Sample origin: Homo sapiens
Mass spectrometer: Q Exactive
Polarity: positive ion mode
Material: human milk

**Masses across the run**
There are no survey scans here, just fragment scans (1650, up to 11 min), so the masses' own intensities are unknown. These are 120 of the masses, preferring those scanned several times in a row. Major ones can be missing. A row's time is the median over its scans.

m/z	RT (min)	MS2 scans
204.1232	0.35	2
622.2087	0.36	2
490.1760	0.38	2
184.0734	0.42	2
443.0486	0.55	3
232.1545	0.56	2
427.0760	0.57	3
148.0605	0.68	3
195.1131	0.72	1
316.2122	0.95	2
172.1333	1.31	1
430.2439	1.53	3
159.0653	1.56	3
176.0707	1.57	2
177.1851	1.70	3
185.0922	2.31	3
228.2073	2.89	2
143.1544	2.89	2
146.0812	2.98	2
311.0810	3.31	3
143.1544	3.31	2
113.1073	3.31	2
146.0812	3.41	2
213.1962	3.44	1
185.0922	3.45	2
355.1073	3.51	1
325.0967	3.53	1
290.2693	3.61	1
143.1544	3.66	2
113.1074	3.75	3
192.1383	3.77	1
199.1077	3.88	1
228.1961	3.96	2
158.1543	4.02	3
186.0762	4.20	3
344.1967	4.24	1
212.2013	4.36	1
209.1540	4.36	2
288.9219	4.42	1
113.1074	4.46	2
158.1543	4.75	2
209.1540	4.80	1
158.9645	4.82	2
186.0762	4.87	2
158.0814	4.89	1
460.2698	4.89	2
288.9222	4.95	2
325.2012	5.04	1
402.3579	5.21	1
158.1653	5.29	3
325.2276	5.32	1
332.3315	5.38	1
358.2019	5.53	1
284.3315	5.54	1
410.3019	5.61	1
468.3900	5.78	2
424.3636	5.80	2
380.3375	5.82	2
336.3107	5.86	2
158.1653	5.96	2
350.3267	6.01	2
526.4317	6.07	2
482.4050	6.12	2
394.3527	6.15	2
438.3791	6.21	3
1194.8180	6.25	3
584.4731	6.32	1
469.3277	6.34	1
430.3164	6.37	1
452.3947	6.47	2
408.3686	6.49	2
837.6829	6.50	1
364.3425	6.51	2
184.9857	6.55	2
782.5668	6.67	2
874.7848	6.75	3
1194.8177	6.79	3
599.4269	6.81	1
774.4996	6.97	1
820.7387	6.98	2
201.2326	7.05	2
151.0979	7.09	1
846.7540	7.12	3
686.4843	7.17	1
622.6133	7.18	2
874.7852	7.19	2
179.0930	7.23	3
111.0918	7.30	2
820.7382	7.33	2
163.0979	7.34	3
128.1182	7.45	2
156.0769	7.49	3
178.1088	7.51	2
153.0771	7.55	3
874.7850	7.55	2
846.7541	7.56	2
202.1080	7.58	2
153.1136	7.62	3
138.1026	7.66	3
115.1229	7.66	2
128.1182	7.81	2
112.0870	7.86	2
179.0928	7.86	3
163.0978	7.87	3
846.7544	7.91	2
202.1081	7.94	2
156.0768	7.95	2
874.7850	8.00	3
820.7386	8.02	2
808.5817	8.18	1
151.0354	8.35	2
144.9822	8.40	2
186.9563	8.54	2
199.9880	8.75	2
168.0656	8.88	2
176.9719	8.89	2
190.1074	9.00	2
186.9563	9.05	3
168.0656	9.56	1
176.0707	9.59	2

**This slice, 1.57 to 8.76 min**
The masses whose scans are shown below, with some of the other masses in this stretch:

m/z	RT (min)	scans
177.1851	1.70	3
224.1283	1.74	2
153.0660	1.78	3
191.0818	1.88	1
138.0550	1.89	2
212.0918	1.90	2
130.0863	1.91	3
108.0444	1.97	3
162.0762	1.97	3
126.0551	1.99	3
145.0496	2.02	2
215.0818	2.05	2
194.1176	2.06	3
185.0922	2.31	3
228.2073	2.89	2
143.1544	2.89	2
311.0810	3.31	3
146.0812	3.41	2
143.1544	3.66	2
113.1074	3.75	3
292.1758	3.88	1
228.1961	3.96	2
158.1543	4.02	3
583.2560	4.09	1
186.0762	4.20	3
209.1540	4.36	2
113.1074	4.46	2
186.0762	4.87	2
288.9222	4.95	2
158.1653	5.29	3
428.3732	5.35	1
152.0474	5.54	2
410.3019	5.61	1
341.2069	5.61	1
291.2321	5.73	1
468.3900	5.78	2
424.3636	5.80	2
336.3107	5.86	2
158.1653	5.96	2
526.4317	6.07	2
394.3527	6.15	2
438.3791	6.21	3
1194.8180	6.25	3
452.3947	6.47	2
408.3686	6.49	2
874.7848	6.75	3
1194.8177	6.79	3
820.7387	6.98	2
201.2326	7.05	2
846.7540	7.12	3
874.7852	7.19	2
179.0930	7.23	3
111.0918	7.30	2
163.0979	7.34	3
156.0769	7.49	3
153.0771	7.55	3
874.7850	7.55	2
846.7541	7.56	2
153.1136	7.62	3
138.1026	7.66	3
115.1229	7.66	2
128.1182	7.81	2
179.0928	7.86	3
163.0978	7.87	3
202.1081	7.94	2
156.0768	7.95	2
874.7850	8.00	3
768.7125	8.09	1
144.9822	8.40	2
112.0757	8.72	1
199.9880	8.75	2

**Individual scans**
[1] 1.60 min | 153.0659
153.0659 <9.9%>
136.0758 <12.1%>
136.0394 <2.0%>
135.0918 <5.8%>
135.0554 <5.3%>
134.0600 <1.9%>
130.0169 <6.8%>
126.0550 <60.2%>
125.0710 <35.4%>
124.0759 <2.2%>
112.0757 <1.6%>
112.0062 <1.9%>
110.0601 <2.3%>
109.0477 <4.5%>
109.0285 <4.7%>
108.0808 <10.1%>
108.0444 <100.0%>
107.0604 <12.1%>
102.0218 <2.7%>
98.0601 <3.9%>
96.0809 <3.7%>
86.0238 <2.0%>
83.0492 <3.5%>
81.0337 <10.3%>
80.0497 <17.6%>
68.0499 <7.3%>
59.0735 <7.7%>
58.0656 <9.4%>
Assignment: C7H9N2O2+; most likely C7H8N2O2 as [M+H]+. No structure assigned. Estimated probability 0.85.

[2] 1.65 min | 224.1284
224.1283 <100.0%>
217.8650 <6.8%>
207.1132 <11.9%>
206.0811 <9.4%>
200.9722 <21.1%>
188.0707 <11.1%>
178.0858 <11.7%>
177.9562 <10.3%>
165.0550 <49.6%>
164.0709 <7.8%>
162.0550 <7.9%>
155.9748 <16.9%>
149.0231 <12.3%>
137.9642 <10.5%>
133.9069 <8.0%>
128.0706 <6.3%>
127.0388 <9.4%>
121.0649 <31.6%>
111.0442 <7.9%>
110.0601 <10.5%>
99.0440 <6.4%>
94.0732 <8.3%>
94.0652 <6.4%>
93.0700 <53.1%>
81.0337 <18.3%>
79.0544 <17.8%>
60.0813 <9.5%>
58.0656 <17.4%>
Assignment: Composition C12H18NO3+; not identified further. Estimated probability 1.00.

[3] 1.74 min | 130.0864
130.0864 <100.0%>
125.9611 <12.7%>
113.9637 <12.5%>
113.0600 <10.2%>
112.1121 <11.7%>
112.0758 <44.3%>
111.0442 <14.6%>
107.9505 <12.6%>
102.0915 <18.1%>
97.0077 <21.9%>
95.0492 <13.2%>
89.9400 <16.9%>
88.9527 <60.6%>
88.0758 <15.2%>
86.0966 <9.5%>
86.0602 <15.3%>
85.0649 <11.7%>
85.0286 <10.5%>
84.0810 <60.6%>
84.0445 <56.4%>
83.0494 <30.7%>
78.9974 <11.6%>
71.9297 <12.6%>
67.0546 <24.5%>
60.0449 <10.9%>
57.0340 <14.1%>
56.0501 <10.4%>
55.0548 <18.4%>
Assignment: Composition C6H12NO2+; not identified further. Estimated probability 1.00.
Possible structures (probability): Nipecotic acid, O=C(O)C1CCCNC1 as [M+H]+ 0.24 | Afegostat, OCC1CNCC(O)C1O as [M+H-H2O]+ 0.12 | 2-aminocyclopentanecarboxylic acid, NC1CCCC1C(=O)O as [M+H]+ 0.04 | not listed 0.60

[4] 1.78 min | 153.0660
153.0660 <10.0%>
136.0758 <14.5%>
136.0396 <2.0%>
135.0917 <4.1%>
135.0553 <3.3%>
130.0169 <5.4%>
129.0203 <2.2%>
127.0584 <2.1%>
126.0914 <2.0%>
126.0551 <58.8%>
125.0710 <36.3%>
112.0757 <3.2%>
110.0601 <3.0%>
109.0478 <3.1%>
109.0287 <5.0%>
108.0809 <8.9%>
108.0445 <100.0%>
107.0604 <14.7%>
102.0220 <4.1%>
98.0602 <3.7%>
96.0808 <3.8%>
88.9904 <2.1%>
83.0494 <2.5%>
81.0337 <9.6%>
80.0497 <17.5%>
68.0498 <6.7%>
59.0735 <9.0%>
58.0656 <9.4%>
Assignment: C7H9N2O2+; most likely C7H8N2O2 as [M+H]+. No structure assigned. Estimated probability 0.85.

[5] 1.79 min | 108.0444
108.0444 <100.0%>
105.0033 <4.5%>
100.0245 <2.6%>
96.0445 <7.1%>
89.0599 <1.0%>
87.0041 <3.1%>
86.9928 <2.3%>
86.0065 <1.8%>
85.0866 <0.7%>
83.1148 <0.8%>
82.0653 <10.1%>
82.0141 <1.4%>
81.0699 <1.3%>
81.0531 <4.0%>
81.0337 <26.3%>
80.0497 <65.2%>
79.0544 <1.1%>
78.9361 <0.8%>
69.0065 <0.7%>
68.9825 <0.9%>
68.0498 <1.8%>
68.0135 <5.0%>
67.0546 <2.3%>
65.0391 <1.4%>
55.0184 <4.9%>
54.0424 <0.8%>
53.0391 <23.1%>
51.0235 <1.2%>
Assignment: Composition C6H6NO+; not identified further. Estimated probability 0.99.
Possible structures (probability): 3-amino-4-hydroxycyclohexa-2,5-dien-1-one, NC1=CC(=O)C=CC1O as [M+H-H2O]+ 0.09 | Pyridine-3-carbaldehyde, O=Cc1cccnc1 as [M+H]+ 0.05 | not listed 0.86

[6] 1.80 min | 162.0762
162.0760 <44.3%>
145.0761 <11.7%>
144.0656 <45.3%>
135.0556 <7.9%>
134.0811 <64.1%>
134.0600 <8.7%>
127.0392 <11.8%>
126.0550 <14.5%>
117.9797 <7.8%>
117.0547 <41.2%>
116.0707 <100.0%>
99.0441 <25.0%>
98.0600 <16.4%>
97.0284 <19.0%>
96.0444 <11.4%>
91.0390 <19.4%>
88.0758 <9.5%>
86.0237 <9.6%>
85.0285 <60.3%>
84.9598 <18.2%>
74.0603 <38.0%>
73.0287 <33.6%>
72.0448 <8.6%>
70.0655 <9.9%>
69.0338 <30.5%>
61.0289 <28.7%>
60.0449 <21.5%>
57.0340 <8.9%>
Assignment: Composition C6H12NO4+; not identified further. Estimated probability 1.00.

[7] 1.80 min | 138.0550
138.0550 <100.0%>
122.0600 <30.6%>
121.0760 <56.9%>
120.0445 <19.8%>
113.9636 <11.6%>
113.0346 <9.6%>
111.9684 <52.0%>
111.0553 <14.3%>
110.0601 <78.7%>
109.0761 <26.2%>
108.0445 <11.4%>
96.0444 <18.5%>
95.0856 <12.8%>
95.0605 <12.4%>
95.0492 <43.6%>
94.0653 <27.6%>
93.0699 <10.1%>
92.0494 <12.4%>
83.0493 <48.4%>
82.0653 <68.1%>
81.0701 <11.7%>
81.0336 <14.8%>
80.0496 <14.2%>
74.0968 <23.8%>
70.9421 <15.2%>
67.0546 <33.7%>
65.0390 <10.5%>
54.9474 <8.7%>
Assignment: Composition C7H8NO2+; not identified further. Estimated probability 0.99.

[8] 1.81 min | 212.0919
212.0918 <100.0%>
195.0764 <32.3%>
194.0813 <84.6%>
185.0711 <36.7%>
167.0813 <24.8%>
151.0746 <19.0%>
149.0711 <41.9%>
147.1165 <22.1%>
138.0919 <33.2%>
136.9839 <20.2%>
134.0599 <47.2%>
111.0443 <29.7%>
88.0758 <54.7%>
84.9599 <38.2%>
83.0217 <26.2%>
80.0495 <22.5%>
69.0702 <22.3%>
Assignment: Composition C10H14NO4+; not identified further. Estimated probability 0.99.

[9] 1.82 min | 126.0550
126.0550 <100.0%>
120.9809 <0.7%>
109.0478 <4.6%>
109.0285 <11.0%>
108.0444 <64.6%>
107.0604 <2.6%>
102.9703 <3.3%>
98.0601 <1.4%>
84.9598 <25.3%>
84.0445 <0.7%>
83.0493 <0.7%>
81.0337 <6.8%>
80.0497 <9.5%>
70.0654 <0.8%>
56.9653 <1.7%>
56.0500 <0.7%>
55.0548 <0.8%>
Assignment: C6H8NO2+; most likely C6H7NO2 as [M+H]+. No structure assigned. Estimated probability 0.96. Class: Phenols.
Possible structures for C6H7NO2 [M+H]+ (probability): 4-aminobenzene-1,3-diol, Nc1ccc(O)cc1O 0.06 | 4-Aminocatechol, Nc1ccc(O)c(O)c1 0.06 | 3-aminobenzene-1,2-diol, Nc1cccc(O)c1O 0.06 | 2-aminobenzene-1,3-diol, Nc1c(O)cccc1O 0.05 | aminohydroquinone, Nc1cc(O)ccc1O 0.04 | not listed 0.73

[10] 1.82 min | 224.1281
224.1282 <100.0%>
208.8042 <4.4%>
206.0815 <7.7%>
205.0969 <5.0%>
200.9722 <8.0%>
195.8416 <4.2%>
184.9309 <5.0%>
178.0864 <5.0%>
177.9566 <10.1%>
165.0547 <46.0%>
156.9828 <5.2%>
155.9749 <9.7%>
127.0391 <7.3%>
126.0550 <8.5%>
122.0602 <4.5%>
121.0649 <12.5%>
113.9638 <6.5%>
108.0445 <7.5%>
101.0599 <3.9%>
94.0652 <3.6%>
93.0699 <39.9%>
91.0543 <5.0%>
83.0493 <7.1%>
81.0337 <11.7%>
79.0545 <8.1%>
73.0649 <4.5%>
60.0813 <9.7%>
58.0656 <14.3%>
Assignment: Composition C12H18NO3+; not identified further. Estimated probability 1.00.

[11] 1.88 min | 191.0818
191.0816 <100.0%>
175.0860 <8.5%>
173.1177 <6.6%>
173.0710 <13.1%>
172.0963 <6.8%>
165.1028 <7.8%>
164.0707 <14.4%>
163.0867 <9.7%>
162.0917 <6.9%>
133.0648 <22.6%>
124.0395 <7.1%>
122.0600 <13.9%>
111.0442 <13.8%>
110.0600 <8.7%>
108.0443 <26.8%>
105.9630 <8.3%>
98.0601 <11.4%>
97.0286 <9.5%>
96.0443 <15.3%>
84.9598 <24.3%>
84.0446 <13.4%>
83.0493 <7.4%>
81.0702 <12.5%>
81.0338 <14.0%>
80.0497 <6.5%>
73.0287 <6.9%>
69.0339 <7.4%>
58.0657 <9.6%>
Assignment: Composition C10H11N2O2+; not identified further. Estimated probability 0.97.

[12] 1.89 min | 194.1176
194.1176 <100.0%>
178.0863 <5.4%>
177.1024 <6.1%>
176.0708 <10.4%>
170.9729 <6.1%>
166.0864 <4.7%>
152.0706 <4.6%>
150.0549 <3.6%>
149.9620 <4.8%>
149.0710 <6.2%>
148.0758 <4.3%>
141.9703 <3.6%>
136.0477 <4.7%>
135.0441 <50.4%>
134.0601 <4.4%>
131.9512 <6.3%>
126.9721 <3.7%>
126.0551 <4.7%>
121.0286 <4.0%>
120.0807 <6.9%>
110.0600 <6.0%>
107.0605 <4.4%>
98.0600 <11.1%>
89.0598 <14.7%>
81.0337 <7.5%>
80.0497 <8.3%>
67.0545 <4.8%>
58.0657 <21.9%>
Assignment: Composition C11H16NO2+; not identified further. Estimated probability 0.99.
Possible structures (probability): (3-carboxyphenyl)methyl-trimethylazanium, C[N+](C)(C)Cc1cccc(C(=O)O)c1 as [M]+ 0.21 | (4-carboxyphenyl)methyl-trimethylazanium, C[N+](C)(C)Cc1ccc(C(=O)O)cc1 as [M]+ 0.15 | 1,3-Benzodioxolylbutanamine, CCC(N)Cc1ccc2c(c1)OCO2 as [M+H]+ 0.08 | C[N+](C)(C)Cc1ccc2c(c1)OCO2 as [M]+ (in silico) 0.03 | not listed 0.53

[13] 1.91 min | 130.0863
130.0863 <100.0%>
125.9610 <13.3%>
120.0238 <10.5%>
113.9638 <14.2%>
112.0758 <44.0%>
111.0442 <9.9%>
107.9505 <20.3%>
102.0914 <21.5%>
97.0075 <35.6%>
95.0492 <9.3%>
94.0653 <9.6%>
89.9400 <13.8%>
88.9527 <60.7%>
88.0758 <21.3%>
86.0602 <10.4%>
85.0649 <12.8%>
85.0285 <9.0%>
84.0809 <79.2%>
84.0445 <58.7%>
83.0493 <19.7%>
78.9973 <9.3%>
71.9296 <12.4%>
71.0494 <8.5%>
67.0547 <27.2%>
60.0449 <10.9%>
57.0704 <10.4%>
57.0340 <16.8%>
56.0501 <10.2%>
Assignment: Composition C6H12NO2+; not identified further. Estimated probability 1.00.

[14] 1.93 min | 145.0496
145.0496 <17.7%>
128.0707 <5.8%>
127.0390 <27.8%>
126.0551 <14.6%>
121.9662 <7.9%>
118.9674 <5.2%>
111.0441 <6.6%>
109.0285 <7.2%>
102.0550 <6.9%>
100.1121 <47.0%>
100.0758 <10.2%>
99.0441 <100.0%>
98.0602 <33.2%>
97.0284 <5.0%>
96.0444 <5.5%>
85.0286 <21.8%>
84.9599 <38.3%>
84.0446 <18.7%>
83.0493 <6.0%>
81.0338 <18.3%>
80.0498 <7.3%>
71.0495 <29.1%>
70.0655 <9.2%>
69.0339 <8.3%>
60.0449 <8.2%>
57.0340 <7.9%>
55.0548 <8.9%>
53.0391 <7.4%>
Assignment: Composition C6H9O4+; not identified further. Estimated probability 1.00.

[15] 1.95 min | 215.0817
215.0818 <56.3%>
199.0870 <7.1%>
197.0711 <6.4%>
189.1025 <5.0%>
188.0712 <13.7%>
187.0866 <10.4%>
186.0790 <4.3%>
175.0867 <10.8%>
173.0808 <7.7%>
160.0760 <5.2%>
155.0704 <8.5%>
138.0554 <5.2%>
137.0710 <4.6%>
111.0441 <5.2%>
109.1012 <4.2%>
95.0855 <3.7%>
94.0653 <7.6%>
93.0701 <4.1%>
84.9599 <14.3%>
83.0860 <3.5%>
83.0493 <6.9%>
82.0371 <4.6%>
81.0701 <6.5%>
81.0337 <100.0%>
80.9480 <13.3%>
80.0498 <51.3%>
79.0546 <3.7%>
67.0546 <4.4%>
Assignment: Composition C12H11N2O2+; not identified further. Estimated probability 0.98.

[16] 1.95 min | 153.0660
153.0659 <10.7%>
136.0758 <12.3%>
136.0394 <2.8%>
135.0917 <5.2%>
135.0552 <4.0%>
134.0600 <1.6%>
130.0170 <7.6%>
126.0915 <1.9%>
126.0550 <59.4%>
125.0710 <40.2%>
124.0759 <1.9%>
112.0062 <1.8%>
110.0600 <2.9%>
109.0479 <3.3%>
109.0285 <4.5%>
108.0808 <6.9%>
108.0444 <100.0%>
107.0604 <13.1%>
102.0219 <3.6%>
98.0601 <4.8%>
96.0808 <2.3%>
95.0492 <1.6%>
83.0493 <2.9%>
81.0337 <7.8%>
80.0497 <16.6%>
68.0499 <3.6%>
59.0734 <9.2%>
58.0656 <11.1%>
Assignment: C7H9N2O2+; most likely C7H8N2O2 as [M+H]+. No structure assigned. Estimated probability 0.85.

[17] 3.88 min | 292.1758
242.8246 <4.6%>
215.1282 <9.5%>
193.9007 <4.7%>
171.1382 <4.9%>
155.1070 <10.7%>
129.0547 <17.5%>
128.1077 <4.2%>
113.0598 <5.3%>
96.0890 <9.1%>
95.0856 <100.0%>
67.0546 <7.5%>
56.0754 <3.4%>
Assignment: C13H26NO6+; most likely C13H22O6 as [M+NH4]+. No structure assigned. Estimated probability 0.95.

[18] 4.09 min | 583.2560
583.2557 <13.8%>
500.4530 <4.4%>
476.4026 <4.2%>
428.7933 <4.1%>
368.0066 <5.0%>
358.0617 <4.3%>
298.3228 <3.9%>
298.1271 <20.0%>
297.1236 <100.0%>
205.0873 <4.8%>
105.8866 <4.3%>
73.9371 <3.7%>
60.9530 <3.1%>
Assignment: Composition C33H35N4O6+; not identified further. Estimated probability 0.91.

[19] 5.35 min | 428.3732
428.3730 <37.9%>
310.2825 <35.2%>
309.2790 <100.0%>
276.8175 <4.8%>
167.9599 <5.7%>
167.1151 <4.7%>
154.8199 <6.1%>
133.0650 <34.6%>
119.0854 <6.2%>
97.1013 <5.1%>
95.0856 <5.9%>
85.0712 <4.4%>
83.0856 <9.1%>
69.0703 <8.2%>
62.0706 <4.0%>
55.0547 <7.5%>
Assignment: Composition C25H50NO4+; not identified further. Estimated probability 0.99.
Possible structures for C25H50NO4 [M]+ (probability): CCCCCCCCC=CCCCCCCCC(=O)OCC[N+](C)(CCO)CCO 0.21 | CCCCCCCCC=CCCCCCCCC(=O)OCC[N+](C)(C)CC(O)CO 0.04 | not listed 0.75

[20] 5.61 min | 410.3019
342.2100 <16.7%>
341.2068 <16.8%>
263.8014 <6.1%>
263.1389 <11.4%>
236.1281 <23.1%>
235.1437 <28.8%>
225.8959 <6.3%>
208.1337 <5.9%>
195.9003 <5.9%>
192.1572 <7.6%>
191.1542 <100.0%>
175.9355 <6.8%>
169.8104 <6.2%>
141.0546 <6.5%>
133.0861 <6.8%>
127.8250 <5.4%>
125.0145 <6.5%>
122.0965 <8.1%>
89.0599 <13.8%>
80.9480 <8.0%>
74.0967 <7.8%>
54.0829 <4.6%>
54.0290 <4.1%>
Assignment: C22H40N3O4+; most likely C22H36N2O4 as [M+NH4]+. No structure assigned. Estimated probability 0.82.

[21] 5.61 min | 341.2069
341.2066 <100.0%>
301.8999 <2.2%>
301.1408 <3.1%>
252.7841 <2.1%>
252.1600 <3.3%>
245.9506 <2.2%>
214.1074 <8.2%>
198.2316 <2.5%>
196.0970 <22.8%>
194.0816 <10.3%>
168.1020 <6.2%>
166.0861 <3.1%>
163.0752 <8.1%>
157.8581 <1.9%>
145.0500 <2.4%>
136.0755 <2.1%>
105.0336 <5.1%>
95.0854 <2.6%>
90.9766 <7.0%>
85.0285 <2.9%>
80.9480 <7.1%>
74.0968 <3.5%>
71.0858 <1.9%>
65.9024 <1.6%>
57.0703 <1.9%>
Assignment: By mass alone: 145.0500 C6H9O4+, 136.0755 C8H10NO+, 95.0854 C7H11+, 85.0285 C4H5O2+, 74.0968 C4H12N+. Tentative formulas, best first: C17H29N2O5+ 0.28. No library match.

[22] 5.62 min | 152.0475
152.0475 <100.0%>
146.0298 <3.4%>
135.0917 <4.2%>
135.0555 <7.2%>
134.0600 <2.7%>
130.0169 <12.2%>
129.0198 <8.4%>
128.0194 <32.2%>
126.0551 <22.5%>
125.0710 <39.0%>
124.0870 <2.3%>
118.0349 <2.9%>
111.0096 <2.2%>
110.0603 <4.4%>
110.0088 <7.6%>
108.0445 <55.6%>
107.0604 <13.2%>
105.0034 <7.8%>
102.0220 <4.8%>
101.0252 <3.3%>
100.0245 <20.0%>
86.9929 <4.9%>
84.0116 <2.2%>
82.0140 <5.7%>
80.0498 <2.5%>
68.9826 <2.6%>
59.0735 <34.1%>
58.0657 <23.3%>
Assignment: Composition C6H11KNO+; not identified further. Another ion of the same compound would help confirm this. Much of the strong signal is not assigned to this ion.

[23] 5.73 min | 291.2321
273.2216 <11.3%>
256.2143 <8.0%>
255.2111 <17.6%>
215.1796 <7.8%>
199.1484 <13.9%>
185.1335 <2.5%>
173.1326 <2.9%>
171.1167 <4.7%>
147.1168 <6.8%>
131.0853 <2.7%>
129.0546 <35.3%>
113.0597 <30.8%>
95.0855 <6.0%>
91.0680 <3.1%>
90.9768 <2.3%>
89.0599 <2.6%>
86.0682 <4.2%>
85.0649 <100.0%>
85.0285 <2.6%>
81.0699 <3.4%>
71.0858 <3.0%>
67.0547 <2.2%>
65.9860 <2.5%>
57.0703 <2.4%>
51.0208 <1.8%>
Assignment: C19H31O2+; most likely C19H30O2 as [M+H]+. No structure assigned. Estimated probability 0.97. Class: Steroids and steroid derivatives.
Possible structures for C19H30O2 [M+H]+ (probability): androst-5-en-3beta,17beta-diol, CC12CCC(O)CC1=CCC1C2CCC2(C)C(O)CCC12 0.25 | Cetadiol, CC12CCC3C(CC=C4CC(O)CCC43C)C1CC(O)C2 0.12 | CC12CC(=O)CC1CCC1C2CCC2(C)C1CCC2(C)O 0.07 | not listed 0.56

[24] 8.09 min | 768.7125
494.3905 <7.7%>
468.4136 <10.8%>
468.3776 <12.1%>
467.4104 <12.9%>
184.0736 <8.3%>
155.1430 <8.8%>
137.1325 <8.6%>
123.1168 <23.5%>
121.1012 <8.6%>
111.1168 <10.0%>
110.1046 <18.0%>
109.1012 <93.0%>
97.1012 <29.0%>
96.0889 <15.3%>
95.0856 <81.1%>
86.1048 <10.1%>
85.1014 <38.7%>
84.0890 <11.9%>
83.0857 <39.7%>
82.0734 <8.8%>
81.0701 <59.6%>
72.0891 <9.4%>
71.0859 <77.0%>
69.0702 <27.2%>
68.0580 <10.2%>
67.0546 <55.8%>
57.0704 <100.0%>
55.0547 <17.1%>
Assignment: Best ion formula, uncertain: C47H94NO6+.

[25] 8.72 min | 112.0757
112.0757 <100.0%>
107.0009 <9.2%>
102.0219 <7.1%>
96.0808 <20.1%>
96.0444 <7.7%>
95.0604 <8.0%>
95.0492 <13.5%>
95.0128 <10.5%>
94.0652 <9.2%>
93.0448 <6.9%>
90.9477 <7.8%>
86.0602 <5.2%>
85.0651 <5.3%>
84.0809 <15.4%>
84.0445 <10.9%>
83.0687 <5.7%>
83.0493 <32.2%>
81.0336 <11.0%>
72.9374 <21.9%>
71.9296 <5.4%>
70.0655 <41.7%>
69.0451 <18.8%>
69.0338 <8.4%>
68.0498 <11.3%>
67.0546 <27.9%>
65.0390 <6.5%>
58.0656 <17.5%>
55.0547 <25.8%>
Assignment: Composition C6H10NO+; not identified further. Estimated probability 0.94.

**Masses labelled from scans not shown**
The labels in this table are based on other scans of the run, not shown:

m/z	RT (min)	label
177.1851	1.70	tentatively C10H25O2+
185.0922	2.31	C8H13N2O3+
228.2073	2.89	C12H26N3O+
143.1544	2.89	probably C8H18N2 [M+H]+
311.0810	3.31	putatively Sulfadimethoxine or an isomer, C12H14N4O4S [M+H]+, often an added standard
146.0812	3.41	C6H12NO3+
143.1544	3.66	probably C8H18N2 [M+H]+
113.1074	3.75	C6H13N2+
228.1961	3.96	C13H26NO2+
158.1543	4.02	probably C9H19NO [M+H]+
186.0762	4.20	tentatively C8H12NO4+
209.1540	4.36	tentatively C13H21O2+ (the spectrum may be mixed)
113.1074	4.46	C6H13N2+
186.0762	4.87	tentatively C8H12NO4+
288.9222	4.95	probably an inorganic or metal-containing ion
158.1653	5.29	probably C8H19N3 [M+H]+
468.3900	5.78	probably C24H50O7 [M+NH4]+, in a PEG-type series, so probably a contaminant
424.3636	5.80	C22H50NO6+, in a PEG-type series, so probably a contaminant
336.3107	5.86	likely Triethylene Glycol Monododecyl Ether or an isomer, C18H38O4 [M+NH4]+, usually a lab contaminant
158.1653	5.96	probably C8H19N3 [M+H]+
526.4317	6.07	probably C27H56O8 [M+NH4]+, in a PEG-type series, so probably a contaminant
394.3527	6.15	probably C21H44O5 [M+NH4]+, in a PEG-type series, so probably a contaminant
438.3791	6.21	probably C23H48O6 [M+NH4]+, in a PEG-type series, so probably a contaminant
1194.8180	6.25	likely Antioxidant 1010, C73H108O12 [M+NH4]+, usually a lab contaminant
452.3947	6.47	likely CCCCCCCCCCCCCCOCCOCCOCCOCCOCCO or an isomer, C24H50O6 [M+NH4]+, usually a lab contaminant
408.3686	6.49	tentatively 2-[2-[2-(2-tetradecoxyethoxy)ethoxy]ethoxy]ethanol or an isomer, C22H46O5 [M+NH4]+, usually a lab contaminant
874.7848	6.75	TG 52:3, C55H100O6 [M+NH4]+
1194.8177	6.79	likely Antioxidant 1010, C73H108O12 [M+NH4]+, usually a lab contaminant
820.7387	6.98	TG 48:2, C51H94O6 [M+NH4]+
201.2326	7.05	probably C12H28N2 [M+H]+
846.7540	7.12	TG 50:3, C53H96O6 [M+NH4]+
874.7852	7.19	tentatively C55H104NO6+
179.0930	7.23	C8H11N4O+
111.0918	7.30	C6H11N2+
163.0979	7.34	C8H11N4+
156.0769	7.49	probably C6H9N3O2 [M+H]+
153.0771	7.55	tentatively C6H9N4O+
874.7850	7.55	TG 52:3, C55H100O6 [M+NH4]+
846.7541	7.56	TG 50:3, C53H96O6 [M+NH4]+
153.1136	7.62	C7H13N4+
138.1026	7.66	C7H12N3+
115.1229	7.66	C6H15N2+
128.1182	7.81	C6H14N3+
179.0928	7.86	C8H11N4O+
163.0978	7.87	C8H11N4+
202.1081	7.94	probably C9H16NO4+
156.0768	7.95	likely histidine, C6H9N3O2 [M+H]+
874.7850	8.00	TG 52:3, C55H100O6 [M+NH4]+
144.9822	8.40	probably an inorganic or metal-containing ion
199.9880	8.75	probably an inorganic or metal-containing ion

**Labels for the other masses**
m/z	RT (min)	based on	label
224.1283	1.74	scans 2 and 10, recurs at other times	C12H18NO3+ (perhaps background, or a peak's tail)
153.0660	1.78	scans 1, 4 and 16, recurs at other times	probably C7H8N2O2 [M+H]+ (perhaps background, or a peak's tail)
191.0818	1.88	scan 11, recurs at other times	C10H11N2O2+ (perhaps background, or a peak's tail)
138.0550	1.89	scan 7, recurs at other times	C7H8NO2+ (perhaps background, or a peak's tail)
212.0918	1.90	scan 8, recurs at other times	C10H14NO4+ (perhaps background, or a peak's tail)
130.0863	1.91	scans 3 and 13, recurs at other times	C6H12NO2+ (perhaps background, or a peak's tail)
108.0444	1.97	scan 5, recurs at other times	C6H6NO+ (perhaps background, or a peak's tail)
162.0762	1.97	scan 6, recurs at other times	C6H12NO4+ (perhaps background, or a peak's tail)
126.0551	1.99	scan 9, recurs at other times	probably C6H7NO2 [M+H]+ (perhaps background, or a peak's tail)
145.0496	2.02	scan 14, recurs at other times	C6H9O4+ (perhaps background, or a peak's tail)
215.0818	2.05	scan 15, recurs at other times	C12H11N2O2+ (perhaps background, or a peak's tail)
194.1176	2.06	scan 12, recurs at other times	C11H16NO2+ (perhaps background, or a peak's tail)
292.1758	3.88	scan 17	probably C13H22O6 [M+NH4]+
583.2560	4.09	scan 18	C33H35N4O6+
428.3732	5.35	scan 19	C25H50NO4+
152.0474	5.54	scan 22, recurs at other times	probably C6H11KNO+ (the spectrum may be mixed) (perhaps background, or a peak's tail)
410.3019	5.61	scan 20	probably C22H36N2O4 [M+NH4]+
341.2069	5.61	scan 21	not assigned
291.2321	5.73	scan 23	probably C19H30O2 [M+H]+
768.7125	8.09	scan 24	tentatively C47H94NO6+
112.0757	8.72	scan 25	C6H10NO+